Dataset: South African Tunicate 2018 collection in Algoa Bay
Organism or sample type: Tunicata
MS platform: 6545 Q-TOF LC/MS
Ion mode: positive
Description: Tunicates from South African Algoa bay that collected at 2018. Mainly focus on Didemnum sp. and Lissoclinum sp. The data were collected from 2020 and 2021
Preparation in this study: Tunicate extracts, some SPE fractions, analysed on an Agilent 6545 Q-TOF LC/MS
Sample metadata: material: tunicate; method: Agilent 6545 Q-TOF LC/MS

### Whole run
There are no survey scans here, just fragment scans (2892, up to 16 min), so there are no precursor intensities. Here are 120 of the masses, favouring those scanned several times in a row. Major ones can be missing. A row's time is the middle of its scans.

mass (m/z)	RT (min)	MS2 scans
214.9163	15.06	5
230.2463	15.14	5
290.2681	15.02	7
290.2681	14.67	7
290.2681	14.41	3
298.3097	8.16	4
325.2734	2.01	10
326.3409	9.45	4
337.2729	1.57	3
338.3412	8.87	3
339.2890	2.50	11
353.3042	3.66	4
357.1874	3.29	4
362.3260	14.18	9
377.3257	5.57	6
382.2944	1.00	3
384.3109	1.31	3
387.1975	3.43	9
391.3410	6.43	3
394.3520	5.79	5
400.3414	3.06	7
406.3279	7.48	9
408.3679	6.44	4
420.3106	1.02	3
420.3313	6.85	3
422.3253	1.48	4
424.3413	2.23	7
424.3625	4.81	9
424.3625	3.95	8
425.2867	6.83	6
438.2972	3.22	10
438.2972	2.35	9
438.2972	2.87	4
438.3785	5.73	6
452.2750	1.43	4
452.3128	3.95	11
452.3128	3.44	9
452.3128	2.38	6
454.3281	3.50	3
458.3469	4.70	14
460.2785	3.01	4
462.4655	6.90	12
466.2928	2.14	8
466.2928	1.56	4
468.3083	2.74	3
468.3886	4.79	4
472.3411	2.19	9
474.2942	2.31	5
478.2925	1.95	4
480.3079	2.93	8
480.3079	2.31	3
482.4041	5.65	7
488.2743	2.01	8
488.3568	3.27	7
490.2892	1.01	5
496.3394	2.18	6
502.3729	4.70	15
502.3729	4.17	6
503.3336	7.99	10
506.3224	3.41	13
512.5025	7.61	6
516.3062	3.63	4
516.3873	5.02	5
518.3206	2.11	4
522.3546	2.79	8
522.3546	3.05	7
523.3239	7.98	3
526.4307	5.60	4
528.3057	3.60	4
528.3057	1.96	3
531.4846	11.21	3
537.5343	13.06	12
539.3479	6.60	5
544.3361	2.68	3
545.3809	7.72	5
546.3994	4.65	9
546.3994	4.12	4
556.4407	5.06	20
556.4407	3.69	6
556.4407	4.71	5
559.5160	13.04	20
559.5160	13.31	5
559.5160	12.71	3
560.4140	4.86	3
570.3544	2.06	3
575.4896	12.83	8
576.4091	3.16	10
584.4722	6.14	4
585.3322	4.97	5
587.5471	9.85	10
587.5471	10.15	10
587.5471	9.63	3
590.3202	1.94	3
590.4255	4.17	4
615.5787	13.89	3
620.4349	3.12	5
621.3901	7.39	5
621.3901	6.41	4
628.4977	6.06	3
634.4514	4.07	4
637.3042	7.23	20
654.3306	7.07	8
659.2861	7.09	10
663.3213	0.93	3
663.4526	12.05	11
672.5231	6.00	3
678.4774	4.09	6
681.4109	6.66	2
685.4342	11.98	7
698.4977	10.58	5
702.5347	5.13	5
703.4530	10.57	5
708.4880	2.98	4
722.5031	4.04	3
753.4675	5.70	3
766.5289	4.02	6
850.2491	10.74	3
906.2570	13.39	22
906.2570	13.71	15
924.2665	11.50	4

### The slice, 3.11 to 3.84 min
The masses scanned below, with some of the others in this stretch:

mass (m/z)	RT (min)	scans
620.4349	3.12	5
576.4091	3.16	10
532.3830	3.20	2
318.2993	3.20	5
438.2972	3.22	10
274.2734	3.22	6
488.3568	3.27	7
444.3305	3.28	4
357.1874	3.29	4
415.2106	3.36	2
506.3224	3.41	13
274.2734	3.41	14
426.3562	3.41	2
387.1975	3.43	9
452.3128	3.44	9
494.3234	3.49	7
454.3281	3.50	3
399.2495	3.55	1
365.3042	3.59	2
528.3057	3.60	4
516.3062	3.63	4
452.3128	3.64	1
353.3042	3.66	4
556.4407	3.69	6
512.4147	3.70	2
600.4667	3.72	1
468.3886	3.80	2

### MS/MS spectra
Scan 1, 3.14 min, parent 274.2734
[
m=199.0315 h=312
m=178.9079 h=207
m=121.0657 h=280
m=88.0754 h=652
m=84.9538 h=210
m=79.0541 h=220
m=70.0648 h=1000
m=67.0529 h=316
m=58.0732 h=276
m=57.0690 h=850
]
C16H36NO2+; most likely C16H35NO2 as [M+H]+. No structure assigned.
Possible structures (probability):
- Lauryldiethanolamine, CCCCCCCCCCCCN(CCO)CCO as [M+H]+: 0.43
- Palmitic acid, CCCCCCCCCCCCCCCC(=O)O as [M+NH4]+: 0.12
- something else: 0.45
Peak formulas, by exact mass:
- m/z 57.0690 C4H9+
- m/z 70.0648 C4H8N+
- m/z 79.0541 C6H7+
- m/z 88.0754 C4H10NO+

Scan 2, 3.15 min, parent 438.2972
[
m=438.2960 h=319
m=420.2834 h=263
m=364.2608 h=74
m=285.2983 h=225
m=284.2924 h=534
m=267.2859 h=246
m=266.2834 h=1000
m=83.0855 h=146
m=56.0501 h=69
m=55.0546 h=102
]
C21H45NO6P+; most likely C21H44NO6P as [M+H]+. No structure assigned.

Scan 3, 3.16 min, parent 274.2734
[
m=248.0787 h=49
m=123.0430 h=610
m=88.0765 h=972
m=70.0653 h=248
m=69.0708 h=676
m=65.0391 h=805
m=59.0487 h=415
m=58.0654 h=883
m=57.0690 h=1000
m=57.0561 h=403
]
Tentatively Lauryldiethanolamine, CCCCCCCCCCCCN(CCO)CCO or a related isomer (C16H35NO2, [M+H]+).
Peak formulas, by exact mass:
- m/z 57.0690 C4H9+
- m/z 58.0654 C3H8N+
- m/z 59.0487 C3H7O+
- m/z 65.0391 C5H5+
- m/z 69.0708 C5H9+
- m/z 70.0653 C4H8N+
- m/z 88.0765 C4H10NO+

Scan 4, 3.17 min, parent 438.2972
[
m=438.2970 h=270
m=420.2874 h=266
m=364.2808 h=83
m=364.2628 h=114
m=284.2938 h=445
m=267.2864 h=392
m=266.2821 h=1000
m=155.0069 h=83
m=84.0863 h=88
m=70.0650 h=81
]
Ion formula C21H45NO6P+; adduct and structure open. This scan alone may not settle the call.

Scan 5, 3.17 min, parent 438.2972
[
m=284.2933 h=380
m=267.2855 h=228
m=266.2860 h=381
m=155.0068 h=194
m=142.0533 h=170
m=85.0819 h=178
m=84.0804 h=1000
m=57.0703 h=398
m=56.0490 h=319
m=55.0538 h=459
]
A weak lead: LPE O-16:1, C21H44NO6P, [M+H]+. This scan alone may not settle the call.
Peak formulas, by exact mass:
- m/z 55.0538 C4H7+
- m/z 56.0490 C3H6N+
- m/z 57.0703 C4H9+
- m/z 84.0804 C5H10N+
- m/z 284.2933 C18H38NO+

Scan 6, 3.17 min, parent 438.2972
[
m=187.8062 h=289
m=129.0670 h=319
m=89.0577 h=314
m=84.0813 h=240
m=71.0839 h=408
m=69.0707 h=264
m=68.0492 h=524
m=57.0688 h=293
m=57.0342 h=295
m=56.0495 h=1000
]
Tentative composition C21H45NO6P+. This scan alone may not settle the call.

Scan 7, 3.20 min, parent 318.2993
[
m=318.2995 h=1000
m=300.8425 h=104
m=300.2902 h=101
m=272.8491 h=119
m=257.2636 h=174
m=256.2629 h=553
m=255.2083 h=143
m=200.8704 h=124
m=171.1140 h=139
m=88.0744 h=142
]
Tentative composition C18H40NO3+.

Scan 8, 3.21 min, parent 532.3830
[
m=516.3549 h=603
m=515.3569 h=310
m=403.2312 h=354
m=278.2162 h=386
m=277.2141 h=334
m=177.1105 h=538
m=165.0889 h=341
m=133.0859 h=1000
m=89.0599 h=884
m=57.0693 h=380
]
Tentative composition C28H54NO8+.
Peak formulas, by exact mass:
- m/z 57.0693 C4H9+
- m/z 403.2312 C20H35O8+
- m/z 515.3569 C28H51O8+
- m/z 516.3549 C27H50NO8+

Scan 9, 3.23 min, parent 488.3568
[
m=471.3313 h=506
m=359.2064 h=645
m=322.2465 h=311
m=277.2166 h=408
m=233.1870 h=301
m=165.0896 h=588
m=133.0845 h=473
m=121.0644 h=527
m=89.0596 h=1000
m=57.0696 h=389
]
Tentative composition C26H50NO7+. This scan alone may not settle the call.
Possible structures for C26H46O7 [M+NH4]+ (probability):
- CC(C)(C)CC(C)(C)c1ccc(OCCOCCOCCOCCOCCOCCO)cc1: 0.09
- CCCCCCCCc1ccc(OCCOCCOCCOCCOCCOCCO)cc1: 0.07
- something else: 0.84
Peak formulas, by exact mass:
- m/z 57.0696 C4H9+
- m/z 121.0644 C8H9O+
- m/z 359.2064 C18H31O7+
- m/z 471.3313 C26H47O7+

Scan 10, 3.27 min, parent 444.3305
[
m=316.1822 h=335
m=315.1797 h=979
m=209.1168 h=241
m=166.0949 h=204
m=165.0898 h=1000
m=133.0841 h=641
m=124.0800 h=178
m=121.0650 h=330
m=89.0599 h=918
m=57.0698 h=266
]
Ion formula C24H46NO6+; adduct and structure open.

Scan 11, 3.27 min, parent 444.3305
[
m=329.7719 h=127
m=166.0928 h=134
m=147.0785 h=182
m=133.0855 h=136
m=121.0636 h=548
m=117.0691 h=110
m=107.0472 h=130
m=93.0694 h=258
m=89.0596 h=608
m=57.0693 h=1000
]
C24H46NO6+; most likely C24H42O6 as [M+NH4]+. No structure assigned.
Possible structures for C24H42O6 [M+NH4]+ (probability):
- CC(C)(C)CC(C)(C)c1ccc(OCCOCCOCCOCCOCCO)cc1: 0.48
- something else: 0.52
Peak formulas, by exact mass:
- m/z 57.0693 C4H9+
- m/z 93.0694 C7H9+
- m/z 117.0691 C9H9+

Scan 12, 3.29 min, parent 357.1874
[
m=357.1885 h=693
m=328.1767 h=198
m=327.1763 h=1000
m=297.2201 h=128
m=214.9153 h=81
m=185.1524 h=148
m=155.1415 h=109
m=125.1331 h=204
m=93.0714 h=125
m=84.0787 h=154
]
Losses from the precursor: CH2O to 327.1763. Fragments with one fitting formula: 125.1331 C9H17+.

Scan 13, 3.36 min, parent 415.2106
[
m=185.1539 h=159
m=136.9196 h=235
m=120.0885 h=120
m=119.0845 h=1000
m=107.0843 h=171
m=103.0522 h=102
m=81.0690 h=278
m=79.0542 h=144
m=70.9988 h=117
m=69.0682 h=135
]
Tentative composition C24H31O6+.
Peak formulas, by exact mass:
- m/z 79.0542 C6H7+
- m/z 81.0690 C6H9+
- m/z 119.0845 C9H11+
- m/z 185.1539 C11H21O2+

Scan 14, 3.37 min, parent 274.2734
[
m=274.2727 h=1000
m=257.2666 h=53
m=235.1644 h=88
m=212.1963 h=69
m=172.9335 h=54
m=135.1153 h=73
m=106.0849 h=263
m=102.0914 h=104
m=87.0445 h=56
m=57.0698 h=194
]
C16H36NO2+; most likely C16H35NO2 as [M+H]+. No structure assigned.

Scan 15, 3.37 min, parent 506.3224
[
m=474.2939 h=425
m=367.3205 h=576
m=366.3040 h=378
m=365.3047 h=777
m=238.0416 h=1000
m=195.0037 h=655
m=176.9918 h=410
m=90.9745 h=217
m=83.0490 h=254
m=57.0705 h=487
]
lysophosphatidylethanolamine; LPE 20:2; C25H48NO7P; [M+H]+.
Peak formulas, by exact mass:
- m/z 57.0705 C4H9+
- m/z 83.0490 C5H7O+
- m/z 365.3047 C23H41O3+
- m/z 367.3205 C23H43O3+

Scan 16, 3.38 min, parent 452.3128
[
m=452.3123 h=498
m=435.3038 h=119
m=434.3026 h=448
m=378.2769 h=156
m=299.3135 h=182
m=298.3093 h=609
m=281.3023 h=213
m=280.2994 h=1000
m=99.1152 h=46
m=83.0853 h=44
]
A weak lead: LPE O-17:1, C22H46NO6P, [M+H]+.
Peak formulas, by exact mass:
- m/z 83.0853 C6H11+
- m/z 280.2994 C19H38N+
- m/z 298.3093 C19H40NO+
- m/z 378.2769 C19H41NO4P+
- m/z 434.3026 C22H45NO5P+
- m/z 452.3123 precursor

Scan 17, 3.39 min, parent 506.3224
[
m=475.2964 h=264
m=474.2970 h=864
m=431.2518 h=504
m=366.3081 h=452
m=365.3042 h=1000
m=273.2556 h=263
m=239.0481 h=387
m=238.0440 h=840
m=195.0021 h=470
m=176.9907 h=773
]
Level 3: LPE 20:2 | C25H48NO7P | [M+H]+.
Peak formulas, by exact mass:
- m/z 365.3042 C23H41O3+
- m/z 474.2970 C24H45NO6P+

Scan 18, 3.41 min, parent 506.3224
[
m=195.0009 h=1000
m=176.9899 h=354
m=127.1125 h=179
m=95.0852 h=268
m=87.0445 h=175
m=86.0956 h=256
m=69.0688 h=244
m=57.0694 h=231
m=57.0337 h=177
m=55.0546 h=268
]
Tentative composition C25H49NO7P+. This scan alone may not settle the call.

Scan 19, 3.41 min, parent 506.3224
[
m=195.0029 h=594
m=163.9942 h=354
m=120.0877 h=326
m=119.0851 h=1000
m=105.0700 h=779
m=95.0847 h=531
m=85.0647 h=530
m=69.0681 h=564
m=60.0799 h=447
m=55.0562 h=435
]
Tentative composition C25H49NO7P+. This scan alone may not settle the call.

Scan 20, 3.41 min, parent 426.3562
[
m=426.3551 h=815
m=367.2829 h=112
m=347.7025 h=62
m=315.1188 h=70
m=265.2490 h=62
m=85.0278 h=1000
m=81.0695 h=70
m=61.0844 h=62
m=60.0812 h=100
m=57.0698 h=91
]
Lipid: CAR 18:1 (C25H47NO4, [M+H]+).
Peak formulas, by exact mass:
- m/z 57.0698 C4H9+
- m/z 60.0812 C3H10N+
- m/z 81.0695 C6H9+
- m/z 85.0278 C4H5O2+
- m/z 367.2829 C22H39O4+
- m/z 426.3551 precursor

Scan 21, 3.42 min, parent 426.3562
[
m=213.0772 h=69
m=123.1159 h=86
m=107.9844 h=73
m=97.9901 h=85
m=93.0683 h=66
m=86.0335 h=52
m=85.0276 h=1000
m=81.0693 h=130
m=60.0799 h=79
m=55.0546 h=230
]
Probably CAR 18:1, C25H48NO4, as [M]+.
Peak formulas, by exact mass:
- m/z 55.0546 C4H7+
- m/z 60.0799 C3H10N+
- m/z 81.0693 C6H9+
- m/z 85.0276 C4H5O2+
- m/z 123.1159 C9H15+

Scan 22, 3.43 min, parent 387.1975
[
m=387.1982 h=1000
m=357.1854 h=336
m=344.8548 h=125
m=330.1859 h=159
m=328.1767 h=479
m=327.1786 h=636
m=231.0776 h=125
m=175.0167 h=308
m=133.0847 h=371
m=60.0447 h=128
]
Losses from the precursor: CH2O to 357.1854. Fragments with one fitting formula: 60.0447 C2H6NO+.

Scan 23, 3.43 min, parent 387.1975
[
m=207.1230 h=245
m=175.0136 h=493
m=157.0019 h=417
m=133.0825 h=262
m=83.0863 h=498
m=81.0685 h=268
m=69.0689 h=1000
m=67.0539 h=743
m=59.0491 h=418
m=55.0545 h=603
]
Tentative composition C20H29F2O5+.
Possible structures for C20H28F2O5 [M+H]+ (probability):
- CCCCCC(O)C#CC1C2CC(=CCCCC(=O)O)OC2C(F)(F)C1O: 0.17
- something else: 0.83
Peak formulas, by exact mass:
- m/z 55.0545 C4H7+
- m/z 59.0491 C3H7O+
- m/z 67.0539 C5H7+
- m/z 69.0689 C5H9+
- m/z 83.0863 C6H11+
- m/z 133.0825 C7H11F2+
- m/z 207.1230 C9H19O5+

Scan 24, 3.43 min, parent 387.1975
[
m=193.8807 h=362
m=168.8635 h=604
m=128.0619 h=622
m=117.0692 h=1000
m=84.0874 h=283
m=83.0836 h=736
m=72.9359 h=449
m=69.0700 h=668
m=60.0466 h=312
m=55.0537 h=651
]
Fragments with one fitting formula: 117.0692 C9H9+, 69.0700 C5H9+, 55.0537 C4H7+.

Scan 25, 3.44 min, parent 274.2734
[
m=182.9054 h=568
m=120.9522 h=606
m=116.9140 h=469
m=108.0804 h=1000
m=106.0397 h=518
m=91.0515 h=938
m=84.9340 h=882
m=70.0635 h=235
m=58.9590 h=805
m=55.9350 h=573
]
Ion formula C16H36NO2+; adduct and structure open. This scan alone may not settle the call. Much of the strong signal is not assigned to this ion.

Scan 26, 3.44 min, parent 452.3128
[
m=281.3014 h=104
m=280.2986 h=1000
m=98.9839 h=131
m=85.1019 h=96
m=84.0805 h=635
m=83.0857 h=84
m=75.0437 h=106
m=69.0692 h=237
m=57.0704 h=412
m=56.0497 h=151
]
A weak lead: LPE O-17:1, C22H46NO6P, [M+H]+.
Peak formulas, by exact mass:
- m/z 56.0497 C3H6N+
- m/z 57.0704 C4H9+
- m/z 69.0692 C5H9+
- m/z 75.0437 C3H7O2+
- m/z 83.0857 C6H11+
- m/z 84.0805 C5H10N+
- m/z 85.1019 C6H13+
- m/z 98.9839 H4O4P+
- m/z 280.2986 C19H38N+

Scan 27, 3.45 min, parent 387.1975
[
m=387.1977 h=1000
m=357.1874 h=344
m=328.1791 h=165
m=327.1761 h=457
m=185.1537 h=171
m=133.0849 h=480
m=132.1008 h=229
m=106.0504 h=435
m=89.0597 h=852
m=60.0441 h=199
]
Losses from the precursor: CH2O to 357.1874, C2H4O2 to 327.1761. Fragments with one fitting formula: 106.0504 C3H8NO3+, 89.0597 C4H9O2+, 60.0441 C2H6NO+. Often a marker: 89.0597 (polyethylene glycol unit); isomers are possible.

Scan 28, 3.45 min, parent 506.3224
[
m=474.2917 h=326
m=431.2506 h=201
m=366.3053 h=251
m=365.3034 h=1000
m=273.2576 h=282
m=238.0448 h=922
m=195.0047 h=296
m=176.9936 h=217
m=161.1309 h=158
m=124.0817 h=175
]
Fragments are those of a lysophosphatidylethanolamine. Mass fits LPE 20:2, C25H48NO7P, as [M+H]+. Double-bond position and branching are not determined.
Peak formulas, by exact mass:
- m/z 195.0047 C5H8O6P+
- m/z 273.2576 C20H33+
- m/z 365.3034 C23H41O3+

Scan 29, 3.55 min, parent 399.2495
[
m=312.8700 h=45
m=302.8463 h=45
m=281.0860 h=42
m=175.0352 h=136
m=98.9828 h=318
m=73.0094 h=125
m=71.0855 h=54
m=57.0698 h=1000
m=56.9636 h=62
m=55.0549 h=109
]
Likely Tri(butoxyethyl)phosphate, CCCCOCCOP(=O)(OCCOCCCC)OCCOCCCC (C18H39O7P, [M+H]+). Likely class: Organic phosphoric acids and derivatives. This scan alone may not settle the call.
Possible structures for C18H39O7P [M+H]+ (probability):
- Tri(butoxyethyl)phosphate, CCCCOCCOP(=O)(OCCOCCCC)OCCOCCCC: 0.81
- tris[2-[(2-methylpropan-2-yl)oxy]ethyl] phosphate, CC(C)(C)OCCOP(=O)(OCCOC(C)(C)C)OCCOC(C)(C)C: 0.03
- something else: 0.16
Peak formulas, by exact mass:
- m/z 55.0549 C4H7+
- m/z 57.0698 C4H9+
- m/z 71.0855 C5H11+

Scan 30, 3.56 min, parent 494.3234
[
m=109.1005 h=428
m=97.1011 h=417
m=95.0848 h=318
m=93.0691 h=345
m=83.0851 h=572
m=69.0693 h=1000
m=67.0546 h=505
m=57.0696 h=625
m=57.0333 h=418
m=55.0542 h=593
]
A weak lead: LPE 19:1, C24H48NO7P, [M+H]+.
Peak formulas, by exact mass:
- m/z 55.0542 C4H7+
- m/z 57.0333 C3H5O+
- m/z 57.0696 C4H9+
- m/z 67.0546 C5H7+
- m/z 69.0693 C5H9+
- m/z 83.0851 C6H11+
- m/z 93.0691 C7H9+
- m/z 95.0848 C7H11+
- m/z 97.1011 C7H13+
- m/z 109.1005 C8H13+

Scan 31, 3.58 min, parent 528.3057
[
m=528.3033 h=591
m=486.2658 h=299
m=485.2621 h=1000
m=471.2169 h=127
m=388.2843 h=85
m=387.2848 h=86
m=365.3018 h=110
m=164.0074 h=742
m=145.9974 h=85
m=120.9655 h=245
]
Ion C25H48NNaO7P+; neutral C25H48NO7P, RDBE 3; structure open.
Peak formulas, by exact mass:
- m/z 145.9974 C2H6NNaO3P+
- m/z 164.0074 C2H8NNaO4P+
- m/z 365.3018 C21H42NaO3+
- m/z 387.2848 C23H40NaO3+
- m/z 388.2843 C24H38NO3+
- m/z 485.2621 C23H43NaO7P+
- m/z 528.3033 precursor

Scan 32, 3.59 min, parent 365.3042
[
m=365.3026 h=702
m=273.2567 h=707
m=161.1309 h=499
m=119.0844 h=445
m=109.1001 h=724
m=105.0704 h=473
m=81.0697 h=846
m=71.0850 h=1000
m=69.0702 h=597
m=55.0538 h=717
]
Ion formula C23H41O3+; adduct and structure open.
Peak formulas, by exact mass:
- m/z 55.0538 C4H7+
- m/z 69.0702 C5H9+
- m/z 71.0850 C5H11+
- m/z 81.0697 C6H9+
- m/z 105.0704 C8H9+
- m/z 273.2567 C20H33+
- m/z 365.3026 precursor

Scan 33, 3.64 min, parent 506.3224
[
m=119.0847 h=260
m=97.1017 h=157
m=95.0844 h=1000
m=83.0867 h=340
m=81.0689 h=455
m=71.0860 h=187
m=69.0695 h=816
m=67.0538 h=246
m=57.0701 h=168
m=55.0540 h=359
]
Tentative composition C25H49NO7P+. This scan alone may not settle the call.
Peak formulas, by exact mass:
- m/z 55.0540 C4H7+
- m/z 57.0701 C4H9+
- m/z 67.0538 C5H7+
- m/z 69.0695 C5H9+
- m/z 71.0860 C5H11+
- m/z 81.0689 C6H9+
- m/z 97.1017 C7H13+
- m/z 119.0847 C9H11+

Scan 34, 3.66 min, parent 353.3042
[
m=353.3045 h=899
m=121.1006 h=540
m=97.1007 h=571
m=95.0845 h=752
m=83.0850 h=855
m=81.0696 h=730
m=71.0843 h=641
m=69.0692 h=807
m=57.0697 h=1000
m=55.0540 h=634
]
Ion formula C22H41O3+; adduct and structure open.
Peak formulas, by exact mass:
- m/z 55.0540 C4H7+
- m/z 57.0697 C4H9+
- m/z 69.0692 C5H9+
- m/z 81.0696 C6H9+
- m/z 83.0850 C6H11+
- m/z 97.1007 C7H13+
- m/z 121.1006 C9H13+
- m/z 353.3045 precursor

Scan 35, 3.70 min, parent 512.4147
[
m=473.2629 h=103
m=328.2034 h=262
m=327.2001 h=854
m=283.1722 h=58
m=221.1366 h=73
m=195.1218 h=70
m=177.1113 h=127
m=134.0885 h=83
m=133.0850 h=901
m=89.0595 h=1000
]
C26H58NO8+; most likely C26H54O8 as [M+NH4]+. No structure assigned. Likely class: Organooxygen compounds.
Peak formulas, by exact mass:
- m/z 89.0595 C4H9O2+
- m/z 133.0850 C6H13O3+
- m/z 177.1113 C8H17O4+
- m/z 195.1218 C8H19O5+
- m/z 327.2001 C14H31O8+

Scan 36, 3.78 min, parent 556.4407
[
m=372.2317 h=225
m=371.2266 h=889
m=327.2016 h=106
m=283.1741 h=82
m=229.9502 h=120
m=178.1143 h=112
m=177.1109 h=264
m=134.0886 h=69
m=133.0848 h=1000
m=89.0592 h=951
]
Ion formula C28H62NO9+; adduct and structure open. Likely class: Organooxygen compounds. This scan alone may not settle the call.
Peak formulas, by exact mass:
- m/z 89.0592 C4H9O2+
- m/z 283.1741 C12H27O7+
- m/z 327.2016 C14H31O8+
- m/z 371.2266 C16H35O9+

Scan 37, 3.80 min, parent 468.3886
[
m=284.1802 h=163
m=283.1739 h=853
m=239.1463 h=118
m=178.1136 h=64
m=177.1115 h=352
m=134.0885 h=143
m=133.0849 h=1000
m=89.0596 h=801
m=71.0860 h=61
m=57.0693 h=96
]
C24H54NO7+; most likely C24H50O7 as [M+NH4]+. No structure assigned. Likely class: Organooxygen compounds.
Peak formulas, by exact mass:
- m/z 57.0693 C4H9+
- m/z 71.0860 C5H11+
- m/z 283.1739 C12H27O7+

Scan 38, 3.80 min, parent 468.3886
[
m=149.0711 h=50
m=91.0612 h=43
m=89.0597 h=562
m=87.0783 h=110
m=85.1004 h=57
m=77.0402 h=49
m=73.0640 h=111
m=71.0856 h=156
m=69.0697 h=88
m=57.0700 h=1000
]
C24H54NO7+; most likely C24H50O7 as [M+NH4]+. No structure assigned. Likely class: Organooxygen compounds.
Possible structures for C24H50O7 [M+NH4]+ (probability):
- Hexaethylene glycol monododecyl ether, CCCCCCCCCCCCOCCOCCOCCOCCOCCOCCO: 0.54
- something else: 0.46
Peak formulas, by exact mass:
- m/z 57.0700 C4H9+
- m/z 69.0697 C5H9+
- m/z 71.0856 C5H11+
- m/z 73.0640 C4H9O+
- m/z 85.1004 C6H13+

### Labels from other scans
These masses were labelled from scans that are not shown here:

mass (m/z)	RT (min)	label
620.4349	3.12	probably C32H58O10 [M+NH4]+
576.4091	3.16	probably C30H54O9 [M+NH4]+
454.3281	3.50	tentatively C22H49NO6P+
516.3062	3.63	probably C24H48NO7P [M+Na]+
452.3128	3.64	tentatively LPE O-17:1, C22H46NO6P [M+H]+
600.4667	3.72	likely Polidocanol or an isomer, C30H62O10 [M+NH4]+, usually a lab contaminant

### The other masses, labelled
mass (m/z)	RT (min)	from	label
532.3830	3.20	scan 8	tentatively C28H54NO8+
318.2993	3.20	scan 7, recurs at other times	tentatively C18H40NO3+ (perhaps background, or a peak's tail)
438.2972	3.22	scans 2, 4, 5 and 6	tentatively LPE O-16:1, C21H44NO6P [M+H]+
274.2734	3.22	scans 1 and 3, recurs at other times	tentatively Lauryldiethanolamine or an isomer, C16H35NO2 [M+H]+, usually a lab contaminant (perhaps background, or a peak's tail)
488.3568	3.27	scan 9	tentatively C26H50NO7+
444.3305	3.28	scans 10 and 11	probably C24H42O6 [M+NH4]+
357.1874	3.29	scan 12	unlabelled
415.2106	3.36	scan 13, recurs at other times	tentatively C24H31O6+ (perhaps background, or a peak's tail)
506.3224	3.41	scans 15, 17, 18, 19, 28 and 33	LPE 20:2, C25H48NO7P [M+H]+
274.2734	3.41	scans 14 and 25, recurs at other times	probably C16H35NO2 [M+H]+ (perhaps background, or a peak's tail)
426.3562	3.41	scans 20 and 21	CAR 18:1, C25H47NO4 [M+H]+
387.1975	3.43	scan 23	tentatively C20H29F2O5+
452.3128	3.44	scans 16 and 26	tentatively LPE O-17:1, C22H46NO6P [M+H]+
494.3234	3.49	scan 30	tentatively LPE 19:1, C24H48NO7P [M+H]+
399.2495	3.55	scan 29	likely Tri(butoxyethyl)phosphate, C18H39O7P [M+H]+, usually a lab contaminant
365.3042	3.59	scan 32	C23H41O3+
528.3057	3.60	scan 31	C25H48NNaO7P+
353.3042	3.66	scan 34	C22H41O3+
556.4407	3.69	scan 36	probably C28H62NO9+
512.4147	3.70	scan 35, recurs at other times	probably C26H54O8 [M+NH4]+ (perhaps background, or a peak's tail)
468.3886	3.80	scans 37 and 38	probably C24H50O7 [M+NH4]+